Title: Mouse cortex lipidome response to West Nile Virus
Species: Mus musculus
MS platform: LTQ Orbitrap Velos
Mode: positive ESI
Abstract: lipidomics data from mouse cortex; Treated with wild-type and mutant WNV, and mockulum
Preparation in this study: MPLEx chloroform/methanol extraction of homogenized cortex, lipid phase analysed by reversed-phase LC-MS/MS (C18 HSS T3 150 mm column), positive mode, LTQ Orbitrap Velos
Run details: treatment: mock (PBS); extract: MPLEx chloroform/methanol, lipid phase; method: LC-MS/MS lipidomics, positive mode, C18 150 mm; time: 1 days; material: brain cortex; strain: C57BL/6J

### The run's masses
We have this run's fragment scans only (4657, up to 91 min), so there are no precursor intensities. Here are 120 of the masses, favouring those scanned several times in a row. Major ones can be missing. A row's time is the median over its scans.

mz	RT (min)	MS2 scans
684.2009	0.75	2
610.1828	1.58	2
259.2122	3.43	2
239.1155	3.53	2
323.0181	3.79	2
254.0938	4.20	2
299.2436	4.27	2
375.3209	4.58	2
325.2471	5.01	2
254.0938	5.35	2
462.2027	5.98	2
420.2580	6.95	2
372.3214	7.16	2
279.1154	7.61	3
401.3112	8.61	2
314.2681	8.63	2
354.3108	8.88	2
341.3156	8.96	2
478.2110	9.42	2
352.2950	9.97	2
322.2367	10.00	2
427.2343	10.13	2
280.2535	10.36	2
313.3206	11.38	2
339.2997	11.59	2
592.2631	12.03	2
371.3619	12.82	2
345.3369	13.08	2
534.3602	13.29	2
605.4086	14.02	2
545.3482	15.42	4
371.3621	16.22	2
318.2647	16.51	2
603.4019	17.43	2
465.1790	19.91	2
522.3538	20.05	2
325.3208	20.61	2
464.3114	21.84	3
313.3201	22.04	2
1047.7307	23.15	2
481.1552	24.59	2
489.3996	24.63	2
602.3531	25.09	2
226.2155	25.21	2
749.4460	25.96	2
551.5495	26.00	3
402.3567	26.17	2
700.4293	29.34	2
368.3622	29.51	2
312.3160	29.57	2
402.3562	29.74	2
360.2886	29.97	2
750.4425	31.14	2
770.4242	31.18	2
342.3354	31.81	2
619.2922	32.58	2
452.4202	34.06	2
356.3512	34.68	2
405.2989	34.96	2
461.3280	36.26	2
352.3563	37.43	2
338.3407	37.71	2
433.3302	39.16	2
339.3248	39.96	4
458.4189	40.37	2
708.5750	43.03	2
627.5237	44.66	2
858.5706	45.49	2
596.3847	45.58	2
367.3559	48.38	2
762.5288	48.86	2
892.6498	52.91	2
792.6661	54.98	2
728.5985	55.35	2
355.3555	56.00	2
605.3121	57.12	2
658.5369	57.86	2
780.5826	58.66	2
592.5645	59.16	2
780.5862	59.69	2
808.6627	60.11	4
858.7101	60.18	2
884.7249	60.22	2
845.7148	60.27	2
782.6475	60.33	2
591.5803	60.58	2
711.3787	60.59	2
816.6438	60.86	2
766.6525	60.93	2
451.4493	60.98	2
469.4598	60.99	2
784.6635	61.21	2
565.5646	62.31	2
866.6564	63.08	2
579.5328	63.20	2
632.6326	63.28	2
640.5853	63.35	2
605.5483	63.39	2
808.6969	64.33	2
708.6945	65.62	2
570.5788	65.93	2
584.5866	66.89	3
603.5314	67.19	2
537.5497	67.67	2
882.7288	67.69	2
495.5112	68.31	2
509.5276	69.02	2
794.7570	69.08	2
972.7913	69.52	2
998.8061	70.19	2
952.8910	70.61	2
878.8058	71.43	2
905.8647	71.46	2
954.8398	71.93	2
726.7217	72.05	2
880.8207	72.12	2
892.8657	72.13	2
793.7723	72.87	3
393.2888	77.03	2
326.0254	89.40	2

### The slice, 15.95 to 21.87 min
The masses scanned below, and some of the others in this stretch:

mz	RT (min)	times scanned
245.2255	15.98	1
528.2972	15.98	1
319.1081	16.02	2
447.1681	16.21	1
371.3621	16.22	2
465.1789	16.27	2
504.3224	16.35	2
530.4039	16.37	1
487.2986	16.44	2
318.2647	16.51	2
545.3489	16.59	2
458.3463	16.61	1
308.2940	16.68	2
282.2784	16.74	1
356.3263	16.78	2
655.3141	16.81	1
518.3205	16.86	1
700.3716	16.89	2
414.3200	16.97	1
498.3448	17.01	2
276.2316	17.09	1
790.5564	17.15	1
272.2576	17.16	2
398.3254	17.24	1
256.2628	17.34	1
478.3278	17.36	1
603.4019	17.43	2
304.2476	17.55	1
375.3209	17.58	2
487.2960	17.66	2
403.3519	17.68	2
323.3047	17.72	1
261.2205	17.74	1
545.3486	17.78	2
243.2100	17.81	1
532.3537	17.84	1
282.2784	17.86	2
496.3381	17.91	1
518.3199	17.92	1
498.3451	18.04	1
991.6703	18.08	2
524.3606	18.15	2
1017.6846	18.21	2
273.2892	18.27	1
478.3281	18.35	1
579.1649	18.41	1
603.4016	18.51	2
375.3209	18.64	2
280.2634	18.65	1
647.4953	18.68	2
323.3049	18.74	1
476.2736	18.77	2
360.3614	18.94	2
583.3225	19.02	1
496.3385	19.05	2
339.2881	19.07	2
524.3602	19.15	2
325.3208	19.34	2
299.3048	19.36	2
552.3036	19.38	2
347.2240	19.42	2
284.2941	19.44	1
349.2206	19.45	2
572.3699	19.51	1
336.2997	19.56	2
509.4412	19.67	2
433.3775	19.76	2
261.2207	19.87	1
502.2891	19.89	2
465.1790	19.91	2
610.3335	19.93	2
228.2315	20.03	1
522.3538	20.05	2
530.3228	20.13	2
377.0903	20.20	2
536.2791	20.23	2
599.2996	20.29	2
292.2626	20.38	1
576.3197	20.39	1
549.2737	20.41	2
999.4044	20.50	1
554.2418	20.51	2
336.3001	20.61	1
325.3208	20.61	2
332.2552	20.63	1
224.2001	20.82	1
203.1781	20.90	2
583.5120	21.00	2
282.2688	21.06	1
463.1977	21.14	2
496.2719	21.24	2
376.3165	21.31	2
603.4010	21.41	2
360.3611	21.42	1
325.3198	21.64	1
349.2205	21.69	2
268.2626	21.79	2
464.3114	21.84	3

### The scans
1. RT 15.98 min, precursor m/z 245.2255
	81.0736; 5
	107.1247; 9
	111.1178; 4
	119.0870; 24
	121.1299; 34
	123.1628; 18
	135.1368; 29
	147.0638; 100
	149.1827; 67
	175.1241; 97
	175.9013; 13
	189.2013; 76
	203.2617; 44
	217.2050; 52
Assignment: Composition C18H29+; not identified further. A better scan would help confirm this. Some main peaks are unassigned, so the spectrum may be mixed.

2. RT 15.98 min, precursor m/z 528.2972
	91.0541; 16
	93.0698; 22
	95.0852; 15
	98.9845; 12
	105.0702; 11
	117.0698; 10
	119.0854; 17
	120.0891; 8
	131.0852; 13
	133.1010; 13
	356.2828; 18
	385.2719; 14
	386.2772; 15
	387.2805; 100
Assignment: Neutral losses: C2H8NO4P to 387.2805. Best ion formula, uncertain: C27H45NO7P+. The selected precursor is its M+2 isotope peak. Confidence 0.62.

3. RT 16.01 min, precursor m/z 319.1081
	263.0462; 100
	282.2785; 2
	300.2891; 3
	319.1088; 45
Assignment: Neutral losses: C4H8 to 263.0462. Candidate ion formulas, none certain: C17H20O4P+, score 0.63. If right, neutral C17H19O4P, [M+H]+.

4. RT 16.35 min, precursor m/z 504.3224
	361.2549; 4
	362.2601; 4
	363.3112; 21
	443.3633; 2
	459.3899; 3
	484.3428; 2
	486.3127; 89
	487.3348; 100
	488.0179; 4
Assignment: Neutral losses: H2O to 486.3127. Best ion formula, uncertain: C29H47NO4P+. A better scan would help confirm this.

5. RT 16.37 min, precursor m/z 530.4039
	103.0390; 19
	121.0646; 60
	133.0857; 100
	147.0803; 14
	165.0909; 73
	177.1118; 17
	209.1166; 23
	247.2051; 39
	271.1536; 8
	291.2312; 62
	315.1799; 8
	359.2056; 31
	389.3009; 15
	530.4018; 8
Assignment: Best ion formula, uncertain: C29H56NO7+. Confidence 0.78.
Ranked candidates for C29H52O7 [M+NH4]+:
- CCCCCCCCCc1ccc(OCCOCCOCCOCCOCCOCCOCC)cc1, p=0.07
- CCCCCCCCCCCc1ccc(OCCOCCOCCOCCOCCOCCO)cc1 (in silico), p=0.03
- CC(C)OCCOCCOCCOCCOCCOCCOc1ccc(C(C)(C)CC(C)(C)C)cc1 (in silico), p=0.03
- something else, p=0.87

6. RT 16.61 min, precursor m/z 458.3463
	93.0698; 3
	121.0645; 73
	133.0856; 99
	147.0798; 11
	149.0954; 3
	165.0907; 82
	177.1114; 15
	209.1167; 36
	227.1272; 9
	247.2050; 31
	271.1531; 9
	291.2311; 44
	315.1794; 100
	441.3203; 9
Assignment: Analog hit: MG 18:3 | [M+NH4]+ | delta +88.0524 | +C4H8O2. Formula C25H44O6, [M+NH4]+. The scaffold is a hypothesis.

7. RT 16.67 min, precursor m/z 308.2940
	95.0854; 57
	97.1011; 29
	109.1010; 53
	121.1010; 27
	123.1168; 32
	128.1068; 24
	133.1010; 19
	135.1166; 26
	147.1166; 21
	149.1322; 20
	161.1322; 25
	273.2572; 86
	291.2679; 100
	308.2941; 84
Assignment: Neutral losses: NH3 to 291.2679, H2O + NH3 to 273.2572. Likely the lipid FA 20:2 amide (C20H37NO, [M+H]+). Confidence 0.87.

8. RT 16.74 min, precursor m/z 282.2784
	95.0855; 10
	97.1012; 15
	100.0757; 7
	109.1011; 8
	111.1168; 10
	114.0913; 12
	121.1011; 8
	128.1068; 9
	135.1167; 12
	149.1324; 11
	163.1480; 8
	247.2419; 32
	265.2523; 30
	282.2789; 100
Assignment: Neutral losses: NH3 to 265.2523, H2O + NH3 to 247.2419. Tentatively the lipid FA 18:1 amide (C18H35NO, [M+H]+). Confidence 0.53.

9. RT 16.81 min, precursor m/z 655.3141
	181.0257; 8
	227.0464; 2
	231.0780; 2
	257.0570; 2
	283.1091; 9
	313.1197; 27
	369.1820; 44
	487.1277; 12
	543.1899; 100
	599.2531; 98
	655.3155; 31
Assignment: Neutral losses: C4H8 to 599.2531. Candidate ion formulas, none certain: C40H44N2NaO5+, score 0.19.

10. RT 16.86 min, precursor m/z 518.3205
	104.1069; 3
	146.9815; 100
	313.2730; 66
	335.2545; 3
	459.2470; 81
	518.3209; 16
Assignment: Neutral losses: C3H9N to 459.2470. Tentatively the lipid LPC 16:0 (C24H50NO7P, [M+Na]+). Confidence 0.64.

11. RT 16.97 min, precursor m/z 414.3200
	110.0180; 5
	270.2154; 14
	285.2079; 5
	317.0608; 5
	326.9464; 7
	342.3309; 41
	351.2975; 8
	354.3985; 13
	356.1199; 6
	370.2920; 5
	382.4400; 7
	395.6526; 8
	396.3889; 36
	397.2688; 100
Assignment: Best ion formula, uncertain: C23H44NO5+. A better scan would help confirm this. Some main peaks are unassigned, so the spectrum may be mixed.

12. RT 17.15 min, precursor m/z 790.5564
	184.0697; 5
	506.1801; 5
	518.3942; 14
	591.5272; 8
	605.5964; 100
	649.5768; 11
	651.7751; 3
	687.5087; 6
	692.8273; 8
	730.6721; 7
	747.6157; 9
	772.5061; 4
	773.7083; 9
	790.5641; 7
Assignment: Best ion formula, uncertain: C42H81NO10P+.

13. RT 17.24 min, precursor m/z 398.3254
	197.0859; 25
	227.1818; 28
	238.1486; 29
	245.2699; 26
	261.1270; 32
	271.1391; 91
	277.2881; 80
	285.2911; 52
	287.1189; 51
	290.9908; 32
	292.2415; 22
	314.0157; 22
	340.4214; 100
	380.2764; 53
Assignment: Best ion formula, uncertain: C23H44NO4+. A better scan would help confirm this.

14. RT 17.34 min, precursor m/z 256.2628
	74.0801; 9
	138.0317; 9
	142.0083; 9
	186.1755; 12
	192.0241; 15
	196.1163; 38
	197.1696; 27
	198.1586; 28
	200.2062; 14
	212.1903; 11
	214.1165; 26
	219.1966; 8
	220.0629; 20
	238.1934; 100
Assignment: Best ion formula, uncertain: C16H34NO+. A better scan would help confirm this.

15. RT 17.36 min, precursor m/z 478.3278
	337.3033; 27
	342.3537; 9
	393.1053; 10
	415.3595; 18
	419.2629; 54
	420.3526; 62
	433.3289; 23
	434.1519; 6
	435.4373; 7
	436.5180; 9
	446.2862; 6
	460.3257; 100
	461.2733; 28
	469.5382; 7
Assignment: Composition C24H49NO6P+; not identified further. A better scan would help confirm this.

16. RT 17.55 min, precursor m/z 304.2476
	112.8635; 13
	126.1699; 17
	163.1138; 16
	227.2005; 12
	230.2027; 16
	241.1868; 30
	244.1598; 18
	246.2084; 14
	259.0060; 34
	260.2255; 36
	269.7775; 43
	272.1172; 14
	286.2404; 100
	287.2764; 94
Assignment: Best ion formula, uncertain: C16H34NO4+. A better scan would help confirm this. Some main peaks are unassigned, so the spectrum may be mixed.

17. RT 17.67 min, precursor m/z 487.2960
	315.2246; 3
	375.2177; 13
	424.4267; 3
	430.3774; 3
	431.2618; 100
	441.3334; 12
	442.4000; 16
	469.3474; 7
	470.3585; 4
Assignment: Composition C29H44O4P+; not identified further. A better scan would help confirm this. Some main peaks are unassigned, so the spectrum may be mixed.

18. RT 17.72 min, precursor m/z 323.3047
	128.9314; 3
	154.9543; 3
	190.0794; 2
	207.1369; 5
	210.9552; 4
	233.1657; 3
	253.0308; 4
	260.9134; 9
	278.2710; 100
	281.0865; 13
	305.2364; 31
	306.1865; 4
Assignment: Ion C20H39N2O+, likely [M+H]+ of C20H38N2O; structure open. A better scan would help confirm this. Confidence 0.73.

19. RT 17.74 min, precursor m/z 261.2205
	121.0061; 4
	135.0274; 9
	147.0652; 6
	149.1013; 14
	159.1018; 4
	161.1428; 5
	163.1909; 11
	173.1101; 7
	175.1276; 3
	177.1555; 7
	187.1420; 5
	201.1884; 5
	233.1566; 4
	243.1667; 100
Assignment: Best ion formula, uncertain: C18H29O+. A better scan would help confirm this. Some main peaks are unassigned, so the spectrum may be mixed.

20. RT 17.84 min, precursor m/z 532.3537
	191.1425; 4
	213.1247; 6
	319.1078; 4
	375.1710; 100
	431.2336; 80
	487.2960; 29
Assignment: Formula only (level 4): C31H50NO4P, [M+H]+.

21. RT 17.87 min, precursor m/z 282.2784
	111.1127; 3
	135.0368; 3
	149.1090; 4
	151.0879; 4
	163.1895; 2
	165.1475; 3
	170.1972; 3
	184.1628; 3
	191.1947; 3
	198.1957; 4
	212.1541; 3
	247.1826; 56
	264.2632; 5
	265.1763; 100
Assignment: Best ion formula, uncertain: C18H36NO+.

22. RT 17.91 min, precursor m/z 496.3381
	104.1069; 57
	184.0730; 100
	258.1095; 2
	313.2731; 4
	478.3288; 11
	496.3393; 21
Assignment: LPC 16:0, C24H50NO7P, [M+H]+; lysophosphatidylcholine by its class-specific fragments. Branching and the place of the chain on the backbone are not determined.

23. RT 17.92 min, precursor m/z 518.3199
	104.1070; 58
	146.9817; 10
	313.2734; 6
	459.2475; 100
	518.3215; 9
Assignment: Elutes with scan 22, and together they fit one molecule, C24H50NO7P, as [M+H]+ there and [M+Na]+ here. Neutral losses: C3H9N to 459.2475. Likely the lipid LPC 16:0 (C24H50NO7P, [M+Na]+). Confidence 0.73.

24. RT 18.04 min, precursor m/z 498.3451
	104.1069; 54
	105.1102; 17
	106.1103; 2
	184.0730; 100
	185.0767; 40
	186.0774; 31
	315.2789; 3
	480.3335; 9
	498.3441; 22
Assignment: Best ion formula, uncertain: C24H51NO7P+. The selected precursor is its M+2 isotope peak. Confidence 0.69.

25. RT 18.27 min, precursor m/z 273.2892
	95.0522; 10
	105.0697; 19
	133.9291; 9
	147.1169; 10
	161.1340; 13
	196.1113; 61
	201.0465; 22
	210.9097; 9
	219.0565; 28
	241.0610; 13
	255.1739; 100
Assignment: Unknown.

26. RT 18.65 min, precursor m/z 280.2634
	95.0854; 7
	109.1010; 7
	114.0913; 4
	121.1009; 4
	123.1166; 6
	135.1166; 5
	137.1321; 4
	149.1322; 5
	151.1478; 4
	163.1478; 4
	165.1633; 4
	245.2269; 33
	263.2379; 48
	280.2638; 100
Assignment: Neutral losses: NH3 to 263.2379, H2O + NH3 to 245.2269. Composition C18H34NO+; not identified further. Confidence 1.00.

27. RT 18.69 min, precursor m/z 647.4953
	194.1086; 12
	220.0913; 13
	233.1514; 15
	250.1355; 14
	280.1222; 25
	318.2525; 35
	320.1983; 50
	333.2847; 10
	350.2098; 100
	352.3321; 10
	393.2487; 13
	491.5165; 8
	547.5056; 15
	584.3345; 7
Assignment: Ion C36H68N2NaO6+, likely [M+Na]+ of C36H68N2O6; structure open. A better scan would help confirm this. Confidence 0.71.

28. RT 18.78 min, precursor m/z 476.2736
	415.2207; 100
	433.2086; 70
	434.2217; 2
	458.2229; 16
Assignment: Tentatively the lipid LPE 16:0 (C21H44NO7P, [M+Na]+). A better scan would help confirm this. Confidence 0.67.

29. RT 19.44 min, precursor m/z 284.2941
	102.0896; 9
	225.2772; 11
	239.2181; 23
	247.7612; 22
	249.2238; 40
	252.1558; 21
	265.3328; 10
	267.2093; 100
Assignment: Best ion formula, uncertain: C18H38NO+.

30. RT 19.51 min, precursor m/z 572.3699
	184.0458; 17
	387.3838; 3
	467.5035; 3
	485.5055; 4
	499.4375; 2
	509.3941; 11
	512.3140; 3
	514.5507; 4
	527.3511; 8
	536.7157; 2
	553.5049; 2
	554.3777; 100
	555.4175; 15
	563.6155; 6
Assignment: Composition C30H55NO7P+; not identified further. A better scan would help confirm this. Some main peaks are unassigned, so the spectrum may be mixed.

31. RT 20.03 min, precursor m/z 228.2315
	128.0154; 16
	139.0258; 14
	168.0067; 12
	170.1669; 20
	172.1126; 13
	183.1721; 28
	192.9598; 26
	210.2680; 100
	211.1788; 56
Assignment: Best ion formula, uncertain: C14H30NO+. Some main peaks are unassigned, so the spectrum may be mixed.

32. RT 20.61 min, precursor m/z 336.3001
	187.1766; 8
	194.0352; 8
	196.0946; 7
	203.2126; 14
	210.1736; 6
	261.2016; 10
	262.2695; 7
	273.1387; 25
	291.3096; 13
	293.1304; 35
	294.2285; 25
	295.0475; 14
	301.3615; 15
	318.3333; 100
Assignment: Best ion formula, uncertain: C20H38N3O+. A better scan would help confirm this. Some main peaks are unassigned, so the spectrum may be mixed.

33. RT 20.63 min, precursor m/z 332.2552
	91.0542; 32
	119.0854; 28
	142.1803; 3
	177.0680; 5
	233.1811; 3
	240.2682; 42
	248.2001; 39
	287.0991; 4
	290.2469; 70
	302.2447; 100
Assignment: Neutral losses: CH2O to 302.2447. Low-mass fragments fit 119.0854 C9H11+, 91.0542 C7H7+.

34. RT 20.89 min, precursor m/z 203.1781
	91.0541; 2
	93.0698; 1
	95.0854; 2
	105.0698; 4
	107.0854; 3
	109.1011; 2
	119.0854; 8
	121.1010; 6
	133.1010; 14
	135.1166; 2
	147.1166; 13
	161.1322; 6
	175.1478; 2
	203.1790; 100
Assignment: Composition C15H23+; not identified further. Confidence 1.00.

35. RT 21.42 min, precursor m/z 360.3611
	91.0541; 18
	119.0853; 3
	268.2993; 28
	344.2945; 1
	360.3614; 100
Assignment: Cetalkonium, CCCCCCCCCCCCCCCC[N+](C)(C)Cc1ccccc1 or a close isomer (C25H46N, [M]+). Confidence 0.97. Likely class: Benzene and substituted derivatives.

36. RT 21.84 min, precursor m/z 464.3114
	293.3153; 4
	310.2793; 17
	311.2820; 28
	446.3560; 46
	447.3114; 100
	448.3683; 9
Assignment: Likely the lipid LPE O-18:2 (C23H46NO6P, [M+H]+). A better scan would help confirm this. Confidence 0.75.

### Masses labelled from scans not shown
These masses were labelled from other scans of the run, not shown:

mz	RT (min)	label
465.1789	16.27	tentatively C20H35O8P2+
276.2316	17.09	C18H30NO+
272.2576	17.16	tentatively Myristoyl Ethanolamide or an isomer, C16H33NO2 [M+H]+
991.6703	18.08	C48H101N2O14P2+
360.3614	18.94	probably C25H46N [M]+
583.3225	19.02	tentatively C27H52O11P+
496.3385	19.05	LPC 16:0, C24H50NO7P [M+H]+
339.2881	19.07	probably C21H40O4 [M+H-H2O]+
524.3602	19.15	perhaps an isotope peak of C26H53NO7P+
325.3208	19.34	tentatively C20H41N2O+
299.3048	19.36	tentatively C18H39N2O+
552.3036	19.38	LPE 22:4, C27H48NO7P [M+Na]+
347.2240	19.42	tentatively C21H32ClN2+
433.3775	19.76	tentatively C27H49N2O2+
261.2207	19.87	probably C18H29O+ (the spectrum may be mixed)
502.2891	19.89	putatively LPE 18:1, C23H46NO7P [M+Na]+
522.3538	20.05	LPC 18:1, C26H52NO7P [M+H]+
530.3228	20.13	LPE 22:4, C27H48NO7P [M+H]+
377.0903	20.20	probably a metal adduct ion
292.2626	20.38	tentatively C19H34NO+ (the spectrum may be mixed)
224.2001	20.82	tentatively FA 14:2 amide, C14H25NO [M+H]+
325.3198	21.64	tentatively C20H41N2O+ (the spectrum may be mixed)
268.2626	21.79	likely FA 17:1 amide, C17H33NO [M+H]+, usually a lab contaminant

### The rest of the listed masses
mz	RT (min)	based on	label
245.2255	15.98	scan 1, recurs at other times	probably C18H29+ (the spectrum may be mixed) (perhaps background, or a peak's tail)
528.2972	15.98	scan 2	perhaps an isotope peak of C27H45NO7P+
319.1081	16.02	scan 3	no label
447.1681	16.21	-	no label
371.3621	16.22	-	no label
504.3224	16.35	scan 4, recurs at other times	tentatively C29H47NO4P+ (perhaps background, or a peak's tail)
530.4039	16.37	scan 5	tentatively C29H56NO7+
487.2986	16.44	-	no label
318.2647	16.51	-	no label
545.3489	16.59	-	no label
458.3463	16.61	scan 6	probably C25H44O6 [M+NH4]+
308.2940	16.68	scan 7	likely FA 20:2 amide, C20H37NO [M+H]+
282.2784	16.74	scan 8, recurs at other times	tentatively FA 18:1 amide, C18H35NO [M+H]+, usually a lab contaminant (perhaps background, or a peak's tail)
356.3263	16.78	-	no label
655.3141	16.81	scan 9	no label
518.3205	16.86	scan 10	tentatively LPC 16:0, C24H50NO7P [M+Na]+
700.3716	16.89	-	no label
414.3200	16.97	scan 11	tentatively C23H44NO5+ (the spectrum may be mixed)
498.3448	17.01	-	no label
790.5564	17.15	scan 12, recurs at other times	tentatively C42H81NO10P+ (perhaps background, or a peak's tail)
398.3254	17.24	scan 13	tentatively C23H44NO4+
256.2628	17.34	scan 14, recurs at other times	tentatively C16H34NO+ (perhaps background, or a peak's tail)
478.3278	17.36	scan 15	probably C24H49NO6P+
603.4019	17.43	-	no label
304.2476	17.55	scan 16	tentatively C16H34NO4+ (the spectrum may be mixed)
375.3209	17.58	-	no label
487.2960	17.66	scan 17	probably C29H44O4P+ (the spectrum may be mixed)
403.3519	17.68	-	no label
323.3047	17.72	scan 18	probably C20H38N2O [M+H]+
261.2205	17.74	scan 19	tentatively C18H29O+ (the spectrum may be mixed)
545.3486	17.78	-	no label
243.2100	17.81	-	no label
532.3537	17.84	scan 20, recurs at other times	probably C31H50NO4P [M+H]+ (perhaps background, or a peak's tail)
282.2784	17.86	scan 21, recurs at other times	tentatively C18H36NO+ (perhaps background, or a peak's tail)
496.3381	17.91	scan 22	LPC 16:0, C24H50NO7P [M+H]+
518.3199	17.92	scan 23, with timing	probably [M+Na]+ of the molecule that gives 496.3381 (LPC 16:0)
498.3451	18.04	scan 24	perhaps an isotope peak of C24H51NO7P+
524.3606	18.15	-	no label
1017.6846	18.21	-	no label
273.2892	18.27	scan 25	no label
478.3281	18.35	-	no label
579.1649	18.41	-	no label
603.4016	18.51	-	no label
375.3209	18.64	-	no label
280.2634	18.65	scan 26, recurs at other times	C18H34NO+ (perhaps background, or a peak's tail)
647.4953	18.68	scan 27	probably C36H68N2O6 [M+Na]+
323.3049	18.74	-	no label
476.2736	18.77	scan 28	tentatively LPE 16:0, C21H44NO7P [M+Na]+
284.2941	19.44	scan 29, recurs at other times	tentatively C18H38NO+ (perhaps background, or a peak's tail)
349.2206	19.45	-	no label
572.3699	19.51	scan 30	probably C30H55NO7P+ (the spectrum may be mixed)
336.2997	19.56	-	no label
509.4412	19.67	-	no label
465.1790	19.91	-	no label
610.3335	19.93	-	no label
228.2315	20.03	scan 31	tentatively C14H30NO+ (the spectrum may be mixed)
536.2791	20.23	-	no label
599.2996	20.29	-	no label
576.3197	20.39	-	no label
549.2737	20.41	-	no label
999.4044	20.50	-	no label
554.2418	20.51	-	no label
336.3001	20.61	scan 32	tentatively C20H38N3O+ (the spectrum may be mixed)
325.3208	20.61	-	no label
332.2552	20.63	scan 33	no label
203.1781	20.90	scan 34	C15H23+
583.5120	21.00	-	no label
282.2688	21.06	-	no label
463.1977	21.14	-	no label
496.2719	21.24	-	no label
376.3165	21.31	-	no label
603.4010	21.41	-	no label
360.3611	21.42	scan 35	Cetalkonium or an isomer, C25H46N [M]+, usually a lab contaminant
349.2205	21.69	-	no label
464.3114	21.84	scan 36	likely LPE O-18:2, C23H46NO6P [M+H]+

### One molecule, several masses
- At 17.91 min, 2 masses probably come from one molecule, LPC 16:0 (C24H50NO7P): 496.3381 [M+H]+ and 518.3199 [M+Na]+.